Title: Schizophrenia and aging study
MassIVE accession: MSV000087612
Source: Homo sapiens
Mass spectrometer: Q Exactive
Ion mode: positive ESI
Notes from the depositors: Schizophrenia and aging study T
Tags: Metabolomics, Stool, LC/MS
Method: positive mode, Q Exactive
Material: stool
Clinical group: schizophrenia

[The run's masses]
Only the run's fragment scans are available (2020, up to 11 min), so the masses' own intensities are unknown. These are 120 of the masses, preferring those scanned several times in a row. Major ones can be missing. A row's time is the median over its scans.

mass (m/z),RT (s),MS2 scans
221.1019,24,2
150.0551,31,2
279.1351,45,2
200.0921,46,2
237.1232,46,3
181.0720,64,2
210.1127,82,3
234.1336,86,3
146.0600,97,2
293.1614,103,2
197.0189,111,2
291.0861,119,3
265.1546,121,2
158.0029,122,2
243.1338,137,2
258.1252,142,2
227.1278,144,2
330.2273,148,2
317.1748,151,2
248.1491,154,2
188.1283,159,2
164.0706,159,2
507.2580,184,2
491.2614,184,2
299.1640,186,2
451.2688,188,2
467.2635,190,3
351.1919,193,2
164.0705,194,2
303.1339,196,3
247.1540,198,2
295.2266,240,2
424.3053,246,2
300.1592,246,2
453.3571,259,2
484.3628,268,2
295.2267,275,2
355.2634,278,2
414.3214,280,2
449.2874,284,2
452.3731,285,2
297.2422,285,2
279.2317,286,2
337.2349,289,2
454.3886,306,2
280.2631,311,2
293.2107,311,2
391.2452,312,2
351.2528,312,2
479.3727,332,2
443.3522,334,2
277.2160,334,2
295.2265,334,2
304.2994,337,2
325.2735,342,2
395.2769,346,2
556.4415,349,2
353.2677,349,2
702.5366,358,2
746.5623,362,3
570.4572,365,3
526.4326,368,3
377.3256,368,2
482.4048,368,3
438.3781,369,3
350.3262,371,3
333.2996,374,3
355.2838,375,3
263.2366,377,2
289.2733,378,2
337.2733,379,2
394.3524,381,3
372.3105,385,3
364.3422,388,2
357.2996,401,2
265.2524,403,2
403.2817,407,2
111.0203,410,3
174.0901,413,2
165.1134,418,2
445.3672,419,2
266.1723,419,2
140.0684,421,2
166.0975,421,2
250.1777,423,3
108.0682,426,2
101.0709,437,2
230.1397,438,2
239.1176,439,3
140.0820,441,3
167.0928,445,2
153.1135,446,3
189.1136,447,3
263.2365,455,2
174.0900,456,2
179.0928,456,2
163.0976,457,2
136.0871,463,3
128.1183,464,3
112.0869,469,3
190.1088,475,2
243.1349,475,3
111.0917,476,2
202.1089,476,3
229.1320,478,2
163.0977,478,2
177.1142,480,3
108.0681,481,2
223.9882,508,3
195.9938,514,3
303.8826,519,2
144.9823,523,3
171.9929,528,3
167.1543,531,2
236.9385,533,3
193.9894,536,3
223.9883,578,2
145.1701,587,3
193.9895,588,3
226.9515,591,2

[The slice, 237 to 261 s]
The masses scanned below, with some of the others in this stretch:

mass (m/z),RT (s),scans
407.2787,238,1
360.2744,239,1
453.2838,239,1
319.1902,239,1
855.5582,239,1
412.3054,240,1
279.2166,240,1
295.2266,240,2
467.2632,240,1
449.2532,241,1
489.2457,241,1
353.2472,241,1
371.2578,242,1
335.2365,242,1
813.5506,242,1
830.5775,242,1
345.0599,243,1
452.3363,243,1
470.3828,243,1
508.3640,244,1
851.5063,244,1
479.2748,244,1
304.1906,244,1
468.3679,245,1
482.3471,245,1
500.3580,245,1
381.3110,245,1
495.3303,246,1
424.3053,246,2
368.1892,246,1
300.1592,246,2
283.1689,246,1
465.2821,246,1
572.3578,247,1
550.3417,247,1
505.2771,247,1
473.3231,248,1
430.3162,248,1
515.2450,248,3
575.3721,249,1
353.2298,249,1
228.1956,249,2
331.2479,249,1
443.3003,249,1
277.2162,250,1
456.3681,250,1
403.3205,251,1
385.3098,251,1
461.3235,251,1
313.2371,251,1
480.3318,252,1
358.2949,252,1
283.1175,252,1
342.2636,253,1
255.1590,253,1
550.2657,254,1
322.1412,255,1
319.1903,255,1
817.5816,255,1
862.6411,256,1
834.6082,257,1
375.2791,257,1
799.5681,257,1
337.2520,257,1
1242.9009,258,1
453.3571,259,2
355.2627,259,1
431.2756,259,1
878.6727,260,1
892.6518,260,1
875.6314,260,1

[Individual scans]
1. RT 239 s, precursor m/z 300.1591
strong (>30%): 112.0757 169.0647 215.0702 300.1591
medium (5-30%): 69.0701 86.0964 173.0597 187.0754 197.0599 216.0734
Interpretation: Tentatively O=C(C=CC=CC=Cc1ccc(O)c(O)c1)N1CCCCC1 (C18H21NO3, [M+H]+).
Ranked candidates for C18H21NO3 [M+H]+:
O=C(C=CC=CC=Cc1ccc(O)c(O)c1)N1CCCCC1: 56%
none of these: 44%
Peak assignments:
69.0701 C5H9+
86.0964 C5H12N+
112.0757 C6H10NO+
169.0647 C12H9O+
173.0597 C11H9O2+
187.0754 C12H11O2+
197.0599 C13H9O2+
215.0702 C13H11O3+
300.1591 C18H22NO3+ precursor

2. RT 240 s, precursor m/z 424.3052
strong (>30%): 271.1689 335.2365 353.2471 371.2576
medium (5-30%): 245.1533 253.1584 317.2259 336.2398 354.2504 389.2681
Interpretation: Tentatively 7-Ketodeoxycholic acid, CC(CCC(=O)O)C1CCC2C3C(=O)CC4CC(O)CCC4(C)C3CC(O)C12C (C24H38O5, [M+NH4]+).
Ranked candidates for C24H38O5 [M+NH4]+:
7-Ketodeoxycholic acid, CC(CCC(=O)O)C1CCC2C3C(=O)CC4CC(O)CCC4(C)C3CC(O)C12C: 67%
none of these: 33%
Peak assignments:
335.2365 C24H31O+
353.2471 C24H33O2+
371.2576 C24H35O3+
389.2681 C24H37O4+

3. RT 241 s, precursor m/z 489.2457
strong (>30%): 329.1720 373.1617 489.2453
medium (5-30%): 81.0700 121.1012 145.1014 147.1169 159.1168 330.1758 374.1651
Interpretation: Ion C25H38NaO8+, likely [M+Na]+ of C25H38O8; structure open.
Peak assignments:
81.0700 C6H9+
121.1012 C9H13+
145.1014 C11H13+
147.1169 C11H15+
159.1168 C12H15+
329.1720 C18H26NaO4+
373.1617 C19H26NaO6+
489.2453 C25H38NaO8+ precursor

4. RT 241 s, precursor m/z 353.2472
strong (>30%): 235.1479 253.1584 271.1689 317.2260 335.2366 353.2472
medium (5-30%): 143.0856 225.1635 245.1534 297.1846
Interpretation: Ion formula C24H33O2+; adduct and structure open. Class: Steroids and steroid derivatives.
Peak assignments:
143.0856 C11H11+
225.1635 C17H21+
235.1479 C18H19+
245.1534 C16H21O2+
253.1584 C18H21O+
271.1689 C18H23O2+
297.1846 C20H25O2+
317.2260 C24H29+
335.2366 C24H31O+
353.2472 C24H33O2+ precursor

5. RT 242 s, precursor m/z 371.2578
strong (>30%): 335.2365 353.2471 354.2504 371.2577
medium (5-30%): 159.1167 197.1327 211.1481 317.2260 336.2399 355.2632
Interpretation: Elutes with scan 2, and together they fit one molecule, C24H38O5, as [M+NH4]+ there and [M+H-2H2O]+ here. That would make the ion C24H35O3+.
Ranked candidates for C24H38O5 [M+H-2H2O]+:
CC(CCC(=O)O)C1CCC2C3C(=CC(O)C12C)C1(C)CCC(O)CC1CC3O: 12%
CC(CCC(=O)O)C1CCC2C3C(=O)C(O)C4CC(O)CCC4(C)C3CCC12C: 10%
CC(CCC(=O)O)C1CCC2C3C(O)C=C4CC(O)CCC4(C)C3C(O)CC12C: 3%
none of these: 75%
Peak assignments:
159.1167 C12H15+
197.1327 C15H17+
211.1481 C16H19+
317.2260 C24H29+
335.2365 C24H31O+
353.2471 C24H33O2+
371.2577 C24H35O3+ precursor

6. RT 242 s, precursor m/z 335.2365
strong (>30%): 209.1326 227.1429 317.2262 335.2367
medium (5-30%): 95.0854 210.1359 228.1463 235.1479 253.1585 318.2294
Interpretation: Best ion formula, uncertain: C24H31O+. Possibly formed in the source.
Peak assignments:
95.0854 C7H11+
209.1326 C16H17+
227.1429 C16H19O+
235.1479 C18H19+
253.1585 C18H21O+
317.2262 C24H29+
335.2367 C24H31O+ precursor

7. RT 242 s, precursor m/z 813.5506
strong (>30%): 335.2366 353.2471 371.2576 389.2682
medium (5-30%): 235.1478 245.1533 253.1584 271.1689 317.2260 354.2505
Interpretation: Appears at about the same time as scan 2, and the two masses fit one molecule, C24H38O5, as [M+NH4]+ there and [2M+H]+ here. That would make the ion C48H77O10+.
Peak assignments:
235.1478 C18H19+
245.1533 C16H21O2+
253.1584 C18H21O+
271.1689 C18H23O2+
317.2260 C24H29+
335.2366 C24H31O+
353.2471 C24H33O2+
371.2576 C24H35O3+
389.2682 C24H37O4+

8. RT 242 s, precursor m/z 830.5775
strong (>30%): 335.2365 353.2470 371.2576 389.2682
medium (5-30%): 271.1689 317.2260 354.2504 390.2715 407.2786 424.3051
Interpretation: Comes out with scan 2, and together they fit one molecule, C24H38O5, as [M+NH4]+ there and [2M+NH4]+ here. Going by this scan only: Tentatively 3-alpha-7-beta-12-keto, CC(CCC(=O)O)C1CCC2C3C(O)CC4CC(O)CCC4(C)C3CC(=O)C12C (C24H38O5, [2M+NH4]+). Class: Steroids and steroid derivatives. This ion alone may not settle the call.
Peak assignments:
271.1689 C18H23O2+
317.2260 C24H29+
335.2365 C24H31O+
353.2470 C24H33O2+
371.2576 C24H35O3+
389.2682 C24H37O4+
407.2786 C24H39O5+
424.3051 C24H42NO5+

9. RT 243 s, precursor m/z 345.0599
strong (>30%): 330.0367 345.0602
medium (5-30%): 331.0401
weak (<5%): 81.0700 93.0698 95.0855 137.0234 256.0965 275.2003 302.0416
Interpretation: Ion C17H13O8+, likely [M+H]+ of C17H12O8; structure open.
Peak assignments:
330.0367 C16H10O8+•
345.0602 C17H13O8+ precursor

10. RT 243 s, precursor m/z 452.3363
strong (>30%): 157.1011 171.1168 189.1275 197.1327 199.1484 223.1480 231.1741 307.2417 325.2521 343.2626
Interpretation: Ion C26H46NO5+, likely [M+NH4]+ of C26H42O5; structure open. Class: Steroids and steroid derivatives.
Peak assignments:
157.1011 C12H13+
171.1168 C13H15+
189.1275 C13H17O+
197.1327 C15H17+
199.1484 C15H19+
223.1480 C17H19+
231.1741 C16H23O+
307.2417 C23H31+
325.2521 C23H33O+
343.2626 C23H35O2+

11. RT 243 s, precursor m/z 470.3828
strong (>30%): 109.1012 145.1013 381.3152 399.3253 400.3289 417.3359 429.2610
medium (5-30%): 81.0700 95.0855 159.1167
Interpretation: Ion C27H52NO5+, likely [M+NH4]+ of C27H48O5; structure open. Class: Steroids and steroid derivatives.
Ranked candidates for C27H48O5 [M+NH4]+:
5beta-Bufol, CC(CCCC(C)(O)CO)C1CCC2C3C(O)CC4CC(O)CCC4(C)C3CC(O)C12C: 7%
5b-Cholestane-3a,7a,12a,23R,25-pentol, CC(CC(O)CC(C)(C)O)C1CCC2C3C(O)CC4CC(O)CCC4(C)C3CC(O)C12C: 5%
Latimerol, CC(CCCC(CO)CO)C1CCC2C3C(O)CC4CC(O)CCC4(C)C3CC(O)C12C: 4%
5b-Cholestane-3a,7a,12a,24,25-pentol, CC(CCC(O)C(C)(C)O)C1CCC2C3C(O)CC4CC(O)CCC4(C)C3CC(O)C12C: 3%
none of these: 81%
Peak assignments:
81.0700 C6H9+
95.0855 C7H11+
109.1012 C8H13+
145.1013 C11H13+
159.1167 C12H15+
381.3152 C27H41O+
399.3253 C27H43O2+
417.3359 C27H45O3+

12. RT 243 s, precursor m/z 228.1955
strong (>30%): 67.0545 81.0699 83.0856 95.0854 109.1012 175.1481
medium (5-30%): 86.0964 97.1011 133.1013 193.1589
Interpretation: Ion formula C13H26NO2+; adduct and structure open. Class: Fatty Acyls.
Peak assignments:
67.0545 C5H7+
81.0699 C6H9+
83.0856 C6H11+
86.0964 C5H12N+
95.0854 C7H11+
97.1011 C7H13+
109.1012 C8H13+
133.1013 C10H13+
175.1481 C13H19+
193.1589 C13H21O+

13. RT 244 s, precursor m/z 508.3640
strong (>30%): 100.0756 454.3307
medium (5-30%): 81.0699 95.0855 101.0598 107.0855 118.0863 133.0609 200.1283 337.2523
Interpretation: Tentatively Val-CA, CC(C)C(NC(=O)CCC(C)C1CCC2C3C(O)CC4CC(O)CCC4(C)C3CC(O)C12C)C(=O)O or a related isomer (C29H49NO6, [M+H]+). Class: Steroids and steroid derivatives.
Peak assignments:
81.0699 C6H9+
95.0855 C7H11+
100.0756 C5H10NO+
101.0598 C5H9O2+
107.0855 C8H11+
118.0863 C5H12NO2+
200.1283 C10H18NO3+
454.3307 C29H44NO3+

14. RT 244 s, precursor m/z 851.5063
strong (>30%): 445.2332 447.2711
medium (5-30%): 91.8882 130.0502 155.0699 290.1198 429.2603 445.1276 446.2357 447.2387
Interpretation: Appears at about the same time as scan 2, and together they fit one molecule, C24H38O5, as [M+NH4]+ there and [2M+K]+ here. That would make the ion C48H76KO10+.

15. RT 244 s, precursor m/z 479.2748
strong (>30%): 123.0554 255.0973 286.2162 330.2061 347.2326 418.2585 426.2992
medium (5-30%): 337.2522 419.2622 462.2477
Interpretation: Elutes with scan 10, and the two masses fit one molecule, C26H42O5, as [M+NH4]+ there and [M+2Na-H]+ here. Without that clue: Best ion formula, uncertain: C25H39N2O7+.
Peak assignments:
123.0554 C6H7N2O+
255.0973 C11H15N2O5+
286.2162 C19H28NO+
330.2061 C20H28NO3+
337.2522 C24H33O+
347.2326 C20H31N2O3+
418.2585 C24H36NO5+
462.2477 C25H36NO7+

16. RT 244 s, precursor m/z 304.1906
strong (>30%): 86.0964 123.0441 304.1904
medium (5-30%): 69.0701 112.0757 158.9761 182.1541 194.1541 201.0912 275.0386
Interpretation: Ion formula C18H26NO3+; adduct and structure open.
Peak assignments:
69.0701 C5H9+
86.0964 C5H12N+
112.0757 C6H10NO+
123.0441 C7H7O2+
182.1541 C11H20NO+
194.1541 C12H20NO+
201.0912 C13H13O2+
304.1904 C18H26NO3+ precursor

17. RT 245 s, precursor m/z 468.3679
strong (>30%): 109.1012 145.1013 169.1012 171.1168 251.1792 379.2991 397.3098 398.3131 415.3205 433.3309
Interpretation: Ion C27H50NO5+, likely [M+NH4]+ of C27H46O5; structure open. Class: Steroids and steroid derivatives.
Peak assignments:
109.1012 C8H13+
145.1013 C11H13+
169.1012 C13H13+
171.1168 C13H15+
251.1792 C19H23+
379.2991 C27H39O+
397.3098 C27H41O2+
415.3205 C27H43O3+
433.3309 C27H45O4+

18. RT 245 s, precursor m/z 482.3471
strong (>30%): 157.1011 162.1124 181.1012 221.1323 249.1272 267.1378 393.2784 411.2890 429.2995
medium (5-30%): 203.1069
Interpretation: Best ion formula, uncertain: C27H48NO6+.
Peak assignments:
157.1011 C12H13+
162.1124 C7H16NO3+
181.1012 C14H13+
203.1069 C13H15O2+
221.1323 C17H17+
249.1272 C18H17O+
393.2784 C27H37O2+
411.2890 C27H39O3+
429.2995 C27H41O4+

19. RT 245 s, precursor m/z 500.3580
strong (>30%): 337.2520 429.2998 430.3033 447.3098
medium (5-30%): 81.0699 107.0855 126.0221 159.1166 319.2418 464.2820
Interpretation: Ion C27H50NO7+, likely [M+NH4]+ of C27H46O7; structure open. Class: Steroids and steroid derivatives.
Ranked candidates for C27H46O7 [M+NH4]+:
CC(CCC(=O)O)C1CCC2C3C(O)CC4CC(OCC(O)CO)CCC4(C)C3CC(O)C12C: 19%
CC(CCC(=O)C(O)C(O)CO)C1CCC2C3C(O)CC4CC(O)CCC4(C)C3CC(O)C12C: 8%
CC(CCC(O)C(C)C(=O)O)C1CCC2C3C(O)C(O)C4CC(O)CCC4(C)C3CC(O)C12C: 8%
CC(CCC(=O)OCC(O)CO)C1CCC2C3C(O)CC4CC(O)CCC4(C)C3CC(O)C12C (in silico): 4%
none of these: 61%
Peak assignments:
81.0699 C6H9+
107.0855 C8H11+
159.1166 C12H15+
337.2520 C24H33O+
429.2998 C27H41O4+
447.3098 C27H43O5+

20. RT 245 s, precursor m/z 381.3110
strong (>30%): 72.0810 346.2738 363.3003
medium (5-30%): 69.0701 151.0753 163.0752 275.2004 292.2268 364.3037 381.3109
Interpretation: Ion formula C22H41N2O3+; adduct and structure open.
Peak assignments:
69.0701 C5H9+
72.0810 C4H10N+
151.0753 C9H11O2+
163.0752 C10H11O2+
292.2268 C18H30NO2+
346.2738 C22H36NO2+
363.3003 C22H39N2O2+
381.3109 C22H41N2O3+ precursor

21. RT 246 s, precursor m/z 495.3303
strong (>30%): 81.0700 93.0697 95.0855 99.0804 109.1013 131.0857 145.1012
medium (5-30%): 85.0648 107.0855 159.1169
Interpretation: Ion formula C28H47O7+; adduct and structure open.
Ranked candidates for C28H46O7 [M+H]+:
Pladienolide A, CCC(O)C(C)C1OC1CC(C)C=CC=C(C)C1OC(=O)CC(O)CCC(C)(O)C(O)C=CC1C: 10%
CCC(O)C(C)C1OC1CC(C)C=CC=CC1OC(=O)C(C)C(O)CCC(C)(O)C(O)C=CC1C: 7%
CCC(O)C(C)C1OC1CC(C)(O)C=CC=C(C)C1OC(=O)CC(O)CCC(C)(O)CC=CC1C: 4%
CCC(O)C(C)C1OC1CC(C)C=CC=C(C)C1OC(=O)CC(O)CCC(C)(O)CCC(=O)C1C: 3%
none of these: 76%
Peak assignments:
81.0700 C6H9+
85.0648 C5H9O+
93.0697 C7H9+
95.0855 C7H11+
99.0804 C6H11O+
107.0855 C8H11+
109.1013 C8H13+
131.0857 C10H11+
145.1012 C11H13+
159.1169 C12H15+

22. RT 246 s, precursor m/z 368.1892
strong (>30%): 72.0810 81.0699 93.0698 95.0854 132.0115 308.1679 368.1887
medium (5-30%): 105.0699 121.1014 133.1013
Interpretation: Ion C19H30NO4S+, likely [M+H]+ of C19H29NO4S; structure open. This scan alone may not settle the call.
Peak assignments:
72.0810 C4H10N+
81.0699 C6H9+
93.0698 C7H9+
95.0854 C7H11+
105.0699 C8H9+
121.1014 C9H13+
132.0115 C4H6NO2S+
133.1013 C10H13+
308.1679 C17H26NO2S+
368.1887 C19H30NO4S+ precursor

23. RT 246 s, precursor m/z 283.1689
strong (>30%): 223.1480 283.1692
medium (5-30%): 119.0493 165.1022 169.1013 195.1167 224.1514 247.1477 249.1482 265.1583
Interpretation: Ion formula C19H23O2+; adduct and structure open.
Peak assignments:
119.0493 C8H7O+
169.1013 C13H13+
195.1167 C15H15+
223.1480 C17H19+
247.1477 C19H19+
265.1583 C19H21O+
283.1692 C19H23O2+ precursor

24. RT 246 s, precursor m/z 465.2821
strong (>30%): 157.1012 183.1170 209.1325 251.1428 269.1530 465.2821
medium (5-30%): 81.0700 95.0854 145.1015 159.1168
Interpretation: Best ion formula, uncertain: C24H42NaO7+. This ion alone may not settle the call.
Peak assignments:
81.0700 C6H9+
95.0854 C7H11+
145.1015 C11H13+
157.1012 C12H13+
159.1168 C12H15+
183.1170 C14H15+
209.1325 C16H17+
251.1428 C18H19O+
465.2821 C24H42NaO7+ precursor

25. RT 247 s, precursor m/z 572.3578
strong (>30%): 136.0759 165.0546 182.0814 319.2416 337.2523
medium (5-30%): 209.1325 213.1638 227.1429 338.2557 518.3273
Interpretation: Level 3: C33H49NO7 | [M+H]+ | Tyr-CA or isomer | CC(CCC(=O)NC(Cc1ccc(O)cc1)C(=O)O)C1CCC2C3C(O)CC4CC(O)CCC4(C)C3CC(O)C12C Could also be Tyr-aMCA (CC(CCC(=O)NC(Cc1ccc(O)cc1)C(=O)O)C1CCC2C3C(O)C(O)C4CC(O)CCC4(C)C3CCC12C).
Peak assignments:
136.0759 C8H10NO+
165.0546 C9H9O3+
182.0814 C9H12NO3+
209.1325 C16H17+
213.1638 C16H21+
227.1429 C16H19O+
319.2416 C24H31+
337.2523 C24H33O+
518.3273 C33H44NO4+

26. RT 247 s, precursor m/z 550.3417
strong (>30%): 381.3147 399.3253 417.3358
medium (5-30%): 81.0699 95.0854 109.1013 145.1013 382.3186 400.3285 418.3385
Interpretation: Ion formula C27H52NO8S+; adduct and structure open.

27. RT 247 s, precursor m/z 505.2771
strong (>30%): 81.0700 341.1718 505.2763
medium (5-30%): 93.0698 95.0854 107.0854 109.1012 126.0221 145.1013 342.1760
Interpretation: Best ion formula, uncertain: C26H42NaO8+.
Peak assignments:
81.0700 C6H9+
93.0698 C7H9+
95.0854 C7H11+
107.0854 C8H11+
109.1012 C8H13+
145.1013 C11H13+
341.1718 C19H26NaO4+
505.2763 C26H42NaO8+ precursor

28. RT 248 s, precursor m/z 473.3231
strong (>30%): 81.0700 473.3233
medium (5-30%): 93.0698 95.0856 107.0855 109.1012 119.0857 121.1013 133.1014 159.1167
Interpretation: Elutes with scan 17, and the two masses fit one molecule, C27H46O5, as [M+NH4]+ there and [M+Na]+ here. The ion is then C27H46NaO5+.
Peak assignments:
81.0700 C6H9+
93.0698 C7H9+
95.0856 C7H11+
107.0855 C8H11+
109.1012 C8H13+
119.0857 C9H11+
121.1013 C9H13+
133.1014 C10H13+
159.1167 C12H15+
473.3233 C27H46NaO5+ precursor

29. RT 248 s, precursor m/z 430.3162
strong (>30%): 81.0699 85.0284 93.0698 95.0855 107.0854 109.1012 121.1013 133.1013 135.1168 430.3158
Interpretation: Lipid: CAR 16:1;O2 (C23H43NO6, [M+H]+).
Peak assignments:
81.0699 C6H9+
85.0284 C4H5O2+
93.0698 C7H9+
95.0855 C7H11+
107.0854 C8H11+
109.1012 C8H13+
121.1013 C9H13+
133.1013 C10H13+
135.1168 C10H15+
430.3158 C23H44NO6+ precursor

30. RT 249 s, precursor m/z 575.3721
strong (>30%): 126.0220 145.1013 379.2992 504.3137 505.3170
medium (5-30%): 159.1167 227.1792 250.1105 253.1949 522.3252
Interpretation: Tentatively CC(CCCC(C)C1CCC2C3C(O)CC4CC(O)CCC4(C)C3CC(O)C12C)C(=O)NCCS(=O)(=O)O or a related isomer (C29H51NO7S, [M+NH4]+).
Ranked candidates for C29H51NO7S [M+NH4]+:
CC(CCCC(C)C1CCC2C3C(O)CC4CC(O)CCC4(C)C3CC(O)C12C)C(=O)NCCS(=O)(=O)O: 25%
none of these: 75%
Peak assignments:
126.0220 C2H8NO3S+
145.1013 C11H13+
159.1167 C12H15+
227.1792 C17H23+
250.1105 C10H20NO4S+
253.1949 C19H25+
504.3137 C29H46NO4S+
522.3252 C29H48NO5S+

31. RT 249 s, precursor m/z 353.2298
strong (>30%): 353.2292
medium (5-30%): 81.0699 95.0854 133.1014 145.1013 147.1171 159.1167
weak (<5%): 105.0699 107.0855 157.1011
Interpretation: Best ion formula, uncertain: C18H34NaO5+. This scan alone may not settle the call.
Peak assignments:
81.0699 C6H9+
95.0854 C7H11+
105.0699 C8H9+
107.0855 C8H11+
133.1014 C10H13+
145.1013 C11H13+
147.1171 C11H15+
157.1011 C12H13+
159.1167 C12H15+
353.2292 C18H34NaO5+ precursor

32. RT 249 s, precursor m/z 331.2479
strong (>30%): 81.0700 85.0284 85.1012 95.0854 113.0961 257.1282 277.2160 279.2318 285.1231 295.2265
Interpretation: Ion C18H35O5+, likely [M+H]+ of C18H34O5; structure open.
Peak assignments:
81.0700 C6H9+
85.0284 C4H5O2+
85.1012 C6H13+
95.0854 C7H11+
113.0961 C7H13O+
277.2160 C18H29O2+
295.2265 C18H31O3+

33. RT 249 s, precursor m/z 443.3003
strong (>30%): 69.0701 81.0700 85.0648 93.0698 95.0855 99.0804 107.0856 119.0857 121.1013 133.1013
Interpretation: Ion formula C24H43O7+; adduct and structure open. This ion alone may not settle the call.
Peak assignments:
69.0701 C5H9+
81.0700 C6H9+
85.0648 C5H9O+
93.0698 C7H9+
95.0855 C7H11+
99.0804 C6H11O+
107.0856 C8H11+
119.0857 C9H11+
121.1013 C9H13+
133.1013 C10H13+

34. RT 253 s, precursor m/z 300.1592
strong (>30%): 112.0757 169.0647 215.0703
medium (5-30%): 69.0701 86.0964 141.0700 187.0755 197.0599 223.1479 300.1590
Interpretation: Tentatively O=C(C=CC=CC=Cc1ccc(O)c(O)c1)N1CCCCC1 (C18H21NO3, [M+H]+).
Ranked candidates for C18H21NO3 [M+H]+:
O=C(C=CC=CC=Cc1ccc(O)c(O)c1)N1CCCCC1: 55%
none of these: 45%
Peak assignments:
69.0701 C5H9+
86.0964 C5H12N+
112.0757 C6H10NO+
141.0700 C11H9+
169.0647 C12H9O+
187.0755 C12H11O2+
197.0599 C13H9O2+
215.0703 C13H11O3+
223.1479 C17H19+
300.1590 C18H22NO3+ precursor

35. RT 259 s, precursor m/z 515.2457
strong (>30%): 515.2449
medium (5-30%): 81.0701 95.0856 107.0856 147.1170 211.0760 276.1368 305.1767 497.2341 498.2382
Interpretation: By mass alone: 147.1170 C11H15+, 107.0856 C8H11+, 95.0856 C7H11+, 81.0701 C6H9+. No confident formula. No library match.

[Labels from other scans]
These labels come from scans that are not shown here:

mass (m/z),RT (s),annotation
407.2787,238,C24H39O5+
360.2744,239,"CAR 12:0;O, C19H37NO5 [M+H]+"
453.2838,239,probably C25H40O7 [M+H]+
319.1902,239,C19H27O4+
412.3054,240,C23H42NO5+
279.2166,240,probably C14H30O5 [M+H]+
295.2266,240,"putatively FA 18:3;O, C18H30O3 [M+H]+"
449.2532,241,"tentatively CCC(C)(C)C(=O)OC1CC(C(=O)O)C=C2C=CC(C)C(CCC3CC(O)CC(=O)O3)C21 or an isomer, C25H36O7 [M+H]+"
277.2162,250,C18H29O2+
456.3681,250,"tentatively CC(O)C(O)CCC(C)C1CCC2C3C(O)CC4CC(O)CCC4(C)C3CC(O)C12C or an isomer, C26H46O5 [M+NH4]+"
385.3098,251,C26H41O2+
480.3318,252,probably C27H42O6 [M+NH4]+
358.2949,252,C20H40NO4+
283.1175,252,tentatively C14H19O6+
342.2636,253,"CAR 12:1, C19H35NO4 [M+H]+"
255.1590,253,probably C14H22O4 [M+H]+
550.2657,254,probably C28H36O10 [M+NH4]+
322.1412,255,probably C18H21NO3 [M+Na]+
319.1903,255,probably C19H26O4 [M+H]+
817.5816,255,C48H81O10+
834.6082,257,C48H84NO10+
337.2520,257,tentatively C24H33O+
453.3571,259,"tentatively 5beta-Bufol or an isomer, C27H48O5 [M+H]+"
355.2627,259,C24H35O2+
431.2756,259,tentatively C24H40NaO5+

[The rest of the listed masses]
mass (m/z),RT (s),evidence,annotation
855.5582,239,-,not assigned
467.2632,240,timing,probably [M+H]+ of the molecule that gives 489.2457 (C25H38O8)
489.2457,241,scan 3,probably C25H38O8 [M+Na]+
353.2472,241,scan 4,C24H33O2+
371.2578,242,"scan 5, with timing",probably [M+H-2H2O]+ of the molecule that gives 424.3053 (tentatively 7-Ketodeoxycholic acid)
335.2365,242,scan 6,tentatively C24H31O+
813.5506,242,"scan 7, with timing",probably [2M+H]+ of the molecule that gives 424.3053 (tentatively 7-Ketodeoxycholic acid)
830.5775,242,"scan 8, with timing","tentatively 3-alpha-7-beta-12-keto, C24H38O5 [2M+NH4]+, though it may just be [2M+NH4]+ of the molecule that gives 424.3053 (tentatively 7-Ketodeoxycholic acid)"
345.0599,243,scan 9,probably C17H12O8 [M+H]+
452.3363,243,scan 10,probably C26H42O5 [M+NH4]+
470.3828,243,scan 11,probably C27H48O5 [M+NH4]+
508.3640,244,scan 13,"tentatively Val-CA or an isomer, C29H49NO6 [M+H]+"
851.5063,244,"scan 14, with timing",probably [2M+K]+ of the molecule that gives 424.3053 (tentatively 7-Ketodeoxycholic acid)
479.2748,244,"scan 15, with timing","tentatively C25H39N2O7+, though it may just be [M+2Na-H]+ of the molecule that gives 452.3363 (C26H42O5)"
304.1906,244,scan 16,C18H26NO3+
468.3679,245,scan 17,probably C27H46O5 [M+NH4]+
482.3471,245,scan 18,tentatively C27H48NO6+
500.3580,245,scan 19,probably C27H46O7 [M+NH4]+
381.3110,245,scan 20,C22H41N2O3+
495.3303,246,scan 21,C28H47O7+
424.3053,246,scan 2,"tentatively 7-Ketodeoxycholic acid, C24H38O5 [M+NH4]+"
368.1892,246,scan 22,probably C19H29NO4S [M+H]+
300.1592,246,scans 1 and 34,"tentatively O=C(C=CC=CC=Cc1ccc(O)c(O)c1)N1CCCCC1, C18H21NO3 [M+H]+"
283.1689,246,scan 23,C19H23O2+
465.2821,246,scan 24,tentatively C24H42NaO7+
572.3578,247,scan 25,"tentatively Tyr-CA or an isomer, C33H49NO7 [M+H]+"
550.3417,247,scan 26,probably C27H52NO8S+
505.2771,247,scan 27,tentatively C26H42NaO8+
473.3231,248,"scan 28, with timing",probably [M+Na]+ of the molecule that gives 468.3679 (C27H46O5)
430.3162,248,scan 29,"CAR 16:1;O2, C23H43NO6 [M+H]+"
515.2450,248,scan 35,not assigned
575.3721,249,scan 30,"tentatively CC(CCCC(C)C1CCC2C3C(O)CC4CC(O)CCC4(C)C3CC(O)C12C)C(=O)NCCS(=O)(=O)O or an isomer, C29H51NO7S [M+NH4]+"
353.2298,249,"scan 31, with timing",probably [M+Na]+ of the molecule that gives 331.2479 (C18H34O5)
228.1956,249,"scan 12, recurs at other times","C13H26NO2+ (perhaps background, or a peak's tail)"
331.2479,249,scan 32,probably C18H34O5 [M+H]+
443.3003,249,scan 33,probably C24H43O7+
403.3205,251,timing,probably [M+H-2H2O]+ of the molecule that gives 456.3681 (C26H46O5)
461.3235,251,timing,probably [M+Na]+ of the molecule that gives 456.3681 (C26H46O5)
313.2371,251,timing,probably [M+H-H2O]+ of the molecule that gives 331.2479 (C18H34O5)
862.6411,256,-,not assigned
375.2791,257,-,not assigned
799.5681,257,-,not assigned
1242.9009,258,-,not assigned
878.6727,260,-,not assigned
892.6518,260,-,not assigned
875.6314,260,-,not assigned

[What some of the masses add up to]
- At 241 s, 2 masses probably come from one molecule, C25H38O8: 489.2457 [M+Na]+ and 467.2632 [M+H]+.
- At 245 s, 2 masses probably come from one molecule, C27H46O5: 468.3679 [M+NH4]+ and 473.3231 [M+Na]+.
- At 246 s, 4 masses probably come from one molecule, tentatively 7-Ketodeoxycholic acid (C24H38O5): 424.3053 [M+NH4]+, 371.2578 [M+H-2H2O]+, 813.5506 [2M+H]+ and 851.5063 [2M+K]+.
- At 249 s, 3 masses probably come from one molecule, C18H34O5: 331.2479 [M+H]+, 353.2298 [M+Na]+ and 313.2371 [M+H-H2O]+.
- At 250 s, 3 masses probably come from one molecule, tentatively CC(O)C(O)CCC(C)C1CCC2C3C(O)CC4CC(O)CCC4(C)C3CC(O)C12C or an isomer (C26H46O5): 456.3681 [M+NH4]+, 461.3235 [M+Na]+ and 403.3205 [M+H-2H2O]+.